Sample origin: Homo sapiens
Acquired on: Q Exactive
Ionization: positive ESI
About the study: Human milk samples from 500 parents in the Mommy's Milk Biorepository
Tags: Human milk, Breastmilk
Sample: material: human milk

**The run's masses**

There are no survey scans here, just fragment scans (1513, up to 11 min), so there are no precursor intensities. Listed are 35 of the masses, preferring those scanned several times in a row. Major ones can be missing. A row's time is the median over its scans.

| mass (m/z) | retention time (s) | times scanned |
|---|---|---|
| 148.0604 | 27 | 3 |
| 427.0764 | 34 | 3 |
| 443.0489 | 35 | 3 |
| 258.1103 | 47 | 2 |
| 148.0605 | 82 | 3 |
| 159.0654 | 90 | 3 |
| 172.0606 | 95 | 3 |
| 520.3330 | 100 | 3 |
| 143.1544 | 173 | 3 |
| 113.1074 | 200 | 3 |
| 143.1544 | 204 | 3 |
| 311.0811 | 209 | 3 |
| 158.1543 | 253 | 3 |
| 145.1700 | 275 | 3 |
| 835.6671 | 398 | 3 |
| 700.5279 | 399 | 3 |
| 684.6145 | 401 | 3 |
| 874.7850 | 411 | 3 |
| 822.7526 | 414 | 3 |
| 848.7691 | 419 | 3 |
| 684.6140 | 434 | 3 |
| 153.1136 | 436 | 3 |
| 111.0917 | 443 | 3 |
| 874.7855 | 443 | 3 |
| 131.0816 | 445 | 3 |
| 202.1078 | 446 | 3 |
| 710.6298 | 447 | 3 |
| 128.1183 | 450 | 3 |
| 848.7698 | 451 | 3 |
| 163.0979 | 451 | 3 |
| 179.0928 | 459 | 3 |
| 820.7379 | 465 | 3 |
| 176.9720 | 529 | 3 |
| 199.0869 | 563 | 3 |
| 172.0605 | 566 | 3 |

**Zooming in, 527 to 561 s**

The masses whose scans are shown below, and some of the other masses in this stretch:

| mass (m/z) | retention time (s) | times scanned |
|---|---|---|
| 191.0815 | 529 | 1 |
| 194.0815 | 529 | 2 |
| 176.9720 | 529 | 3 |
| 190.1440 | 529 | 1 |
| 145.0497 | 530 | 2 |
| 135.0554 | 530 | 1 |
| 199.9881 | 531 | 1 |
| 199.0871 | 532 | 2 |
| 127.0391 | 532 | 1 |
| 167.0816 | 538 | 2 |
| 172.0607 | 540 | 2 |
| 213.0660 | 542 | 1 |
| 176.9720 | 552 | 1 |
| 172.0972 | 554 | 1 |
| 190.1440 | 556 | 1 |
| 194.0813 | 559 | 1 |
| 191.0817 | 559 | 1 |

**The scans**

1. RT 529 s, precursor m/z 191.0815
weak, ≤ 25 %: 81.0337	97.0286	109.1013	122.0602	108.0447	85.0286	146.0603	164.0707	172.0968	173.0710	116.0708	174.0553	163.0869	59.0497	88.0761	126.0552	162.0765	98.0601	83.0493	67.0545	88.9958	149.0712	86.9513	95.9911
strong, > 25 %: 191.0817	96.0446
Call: Composition C10H11N2O2+; not identified further.
Peaks:
  191.0817 = C10H11N2O2+ precursor
  174.0553 = C10H8NO2+ (loss of NH3)
  173.0710 = C10H9N2O+ (loss of H2O)
  164.0707 = C9H10NO2+ (loss of HCN)
  163.0869 = C9H11N2O+ (loss of CO)
  149.0712 = C8H9N2O+ (loss of C2H2O)
  146.0603 = C9H8NO+ (loss of CH3NO)
  126.0552 = C6H8NO2+ (loss of C4H3N)
  122.0602 = C7H8NO+ (loss of C3H3NO)
  108.0447 = C6H6NO+ (loss of C4H5NO)
  98.0601 = C5H8NO+ (loss of C5H3NO)
  97.0286 = C5H5O2+ (loss of C5H6N2)
  96.0446 = C5H6NO+ (loss of C5H5NO)
  85.0286 = C4H5O2+
  83.0493 = C5H7O+
  81.0337 = C5H5O+
  67.0545 = C5H7+
  59.0497 = C3H7O+

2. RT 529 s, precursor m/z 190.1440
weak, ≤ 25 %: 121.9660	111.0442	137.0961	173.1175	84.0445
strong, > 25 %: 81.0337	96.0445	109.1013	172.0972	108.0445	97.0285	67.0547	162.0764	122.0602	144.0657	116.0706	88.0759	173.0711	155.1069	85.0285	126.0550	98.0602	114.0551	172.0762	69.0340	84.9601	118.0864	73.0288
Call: Composition C9H20NO3+; not identified further.
Peaks:
  173.1175 = C9H17O3+ (loss of NH3)
  155.1069 = C9H15O2+ (loss of H2O + NH3)
  137.0961 = C9H13O+ (loss of 2 H2O + NH3)
  109.1013 = C8H13+
  97.0285 = C5H5O2+
  85.0285 = C4H5O2+
  81.0337 = C5H5O+
  73.0288 = C3H5O2+
  69.0340 = C4H5O+
  67.0547 = C5H7+

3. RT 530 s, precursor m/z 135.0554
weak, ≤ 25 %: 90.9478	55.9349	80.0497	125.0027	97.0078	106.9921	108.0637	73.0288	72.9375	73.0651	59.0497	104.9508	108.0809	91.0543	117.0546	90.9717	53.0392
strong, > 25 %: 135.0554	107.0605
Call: Composition C7H7N2O+; not identified further.
Peaks:
  135.0554 = C7H7N2O+ precursor
  107.0605 = C6H7N2+ (loss of CO)
  80.0497 = C5H6N+ (loss of C2HNO)

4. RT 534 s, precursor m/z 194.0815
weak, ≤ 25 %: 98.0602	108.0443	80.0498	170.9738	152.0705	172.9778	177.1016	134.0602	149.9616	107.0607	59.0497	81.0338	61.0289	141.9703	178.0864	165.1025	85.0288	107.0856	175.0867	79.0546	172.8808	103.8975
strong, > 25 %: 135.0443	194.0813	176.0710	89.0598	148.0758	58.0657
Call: Composition C10H12NO3+; not identified further.
Peaks:
  194.0813 = C10H12NO3+ precursor
  176.0710 = C10H10NO2+ (loss of H2O)
  152.0705 = C8H10NO2+ (loss of C2H2O)
  148.0758 = C9H10NO+ (loss of CH2O2)
  135.0443 = C8H7O2+ (loss of C2H5NO)
  134.0602 = C8H8NO+ (loss of C2H4O2)
  108.0443 = C6H6NO+ (loss of C4H6O2)
  107.0856 = C8H11+ (loss of C2HNO3)
  98.0602 = C5H8NO+ (loss of C5H4O2)
  89.0598 = C4H9O2+
  85.0288 = C4H5O2+
  81.0338 = C5H5O+
  80.0498 = C5H6N+
  79.0546 = C6H7+
  61.0289 = C2H5O2+
  59.0497 = C3H7O+
  58.0657 = C3H8N+

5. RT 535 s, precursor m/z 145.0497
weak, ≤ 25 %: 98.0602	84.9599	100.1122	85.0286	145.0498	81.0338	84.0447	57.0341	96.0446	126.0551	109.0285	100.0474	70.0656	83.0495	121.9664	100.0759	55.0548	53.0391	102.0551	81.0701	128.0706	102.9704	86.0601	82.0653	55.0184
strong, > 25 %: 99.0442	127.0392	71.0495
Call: Composition C6H9O4+; not identified further.
Peaks:
  145.0498 = C6H9O4+ precursor
  127.0392 = C6H7O3+ (loss of H2O)
  109.0285 = C6H5O2+ (loss of 2 H2O)
  99.0442 = C5H7O2+ (loss of CH2O2)
  85.0286 = C4H5O2+ (loss of C2H4O2)
  83.0495 = C5H7O+ (loss of CH2O3)
  81.0338 = C5H5O+ (loss of CH2O2 + H2O)
  71.0495 = C4H7O+ (loss of C2H2O3)
  57.0341 = C3H5O+ (loss of C3H4O3)
  55.0548 = C4H7+ (loss of C2H2O4)
  53.0391 = C4H5+ (loss of C2H4O4)

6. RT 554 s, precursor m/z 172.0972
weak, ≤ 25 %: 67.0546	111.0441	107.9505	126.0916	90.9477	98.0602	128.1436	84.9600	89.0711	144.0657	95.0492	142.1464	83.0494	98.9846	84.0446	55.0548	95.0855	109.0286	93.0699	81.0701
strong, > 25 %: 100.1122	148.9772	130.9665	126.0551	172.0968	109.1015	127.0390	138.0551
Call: Composition C8H14NO3+; not identified further.
Peaks:
  172.0968 = C8H14NO3+ precursor
  144.0657 = C6H10NO3+ (loss of C2H4)
  138.0551 = C7H8NO2+
  127.0390 = C6H7O3+ (loss of C2H7N)
  126.0916 = C7H12NO+ (loss of CH2O2)
  126.0551 = C6H8NO2+ (loss of C2H6O)
  111.0441 = C6H7O2+ (loss of C2H7NO)
  109.0286 = C6H5O2+
  100.1122 = C6H14N+ (loss of C2O3)
  98.0602 = C5H8NO+ (loss of C3H6O2)
  95.0855 = C7H11+ (loss of CH3NO3)
  95.0492 = C6H7O+ (loss of C2H7NO2)
  93.0699 = C7H9+ (loss of CH5NO3)
  84.0446 = C4H6NO+ (loss of C4H8O2)
  83.0494 = C5H7O+ (loss of C3H7NO2)
  81.0701 = C6H9+ (loss of C2H5NO3)
  67.0546 = C5H7+
  55.0548 = C4H7+

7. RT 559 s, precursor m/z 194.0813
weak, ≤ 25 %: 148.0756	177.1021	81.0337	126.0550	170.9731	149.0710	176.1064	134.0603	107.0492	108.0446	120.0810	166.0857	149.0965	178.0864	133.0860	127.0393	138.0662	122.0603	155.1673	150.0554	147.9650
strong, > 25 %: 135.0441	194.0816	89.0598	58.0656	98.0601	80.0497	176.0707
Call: Composition C10H12NO3+; not identified further.
Peaks:
  194.0816 = C10H12NO3+ precursor
  176.0707 = C10H10NO2+ (loss of H2O)
  166.0857 = C9H12NO2+ (loss of CO)
  150.0554 = C8H8NO2+ (loss of C2H4O)
  148.0756 = C9H10NO+ (loss of CH2O2)
  135.0441 = C8H7O2+ (loss of C2H5NO)
  134.0603 = C8H8NO+ (loss of C2H4O2)
  127.0393 = C6H7O3+ (loss of C4H5N)
  126.0550 = C6H8NO2+ (loss of C4H4O)
  122.0603 = C7H8NO+ (loss of C3H4O2)
  120.0810 = C8H10N+ (loss of C2H2O3)
  108.0446 = C6H6NO+ (loss of C4H6O2)
  107.0492 = C7H7O+ (loss of C3H5NO2)
  98.0601 = C5H8NO+ (loss of C5H4O2)
  89.0598 = C4H9O2+
  81.0337 = C5H5O+
  80.0497 = C5H6N+
  58.0656 = C3H8N+

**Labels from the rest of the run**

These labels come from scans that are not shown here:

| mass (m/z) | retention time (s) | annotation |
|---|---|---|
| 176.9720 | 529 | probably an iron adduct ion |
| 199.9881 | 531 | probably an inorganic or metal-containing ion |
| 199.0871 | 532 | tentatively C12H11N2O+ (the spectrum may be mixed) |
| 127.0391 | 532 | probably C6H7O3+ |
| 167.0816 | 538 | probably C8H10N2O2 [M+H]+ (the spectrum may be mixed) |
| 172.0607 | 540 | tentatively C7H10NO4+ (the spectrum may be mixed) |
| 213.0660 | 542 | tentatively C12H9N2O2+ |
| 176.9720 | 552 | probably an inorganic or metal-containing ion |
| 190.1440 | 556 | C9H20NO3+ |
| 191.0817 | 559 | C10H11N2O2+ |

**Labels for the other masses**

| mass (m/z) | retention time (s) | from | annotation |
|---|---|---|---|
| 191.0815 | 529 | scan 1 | C10H11N2O2+ |
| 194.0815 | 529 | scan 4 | C10H12NO3+ |
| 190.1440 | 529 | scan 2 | C9H20NO3+ |
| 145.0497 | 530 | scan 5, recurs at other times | C6H9O4+ (perhaps background, or a peak's tail) |
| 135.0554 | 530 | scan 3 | C7H7N2O+ |
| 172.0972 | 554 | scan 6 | C8H14NO3+ |
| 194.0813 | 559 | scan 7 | C10H12NO3+ |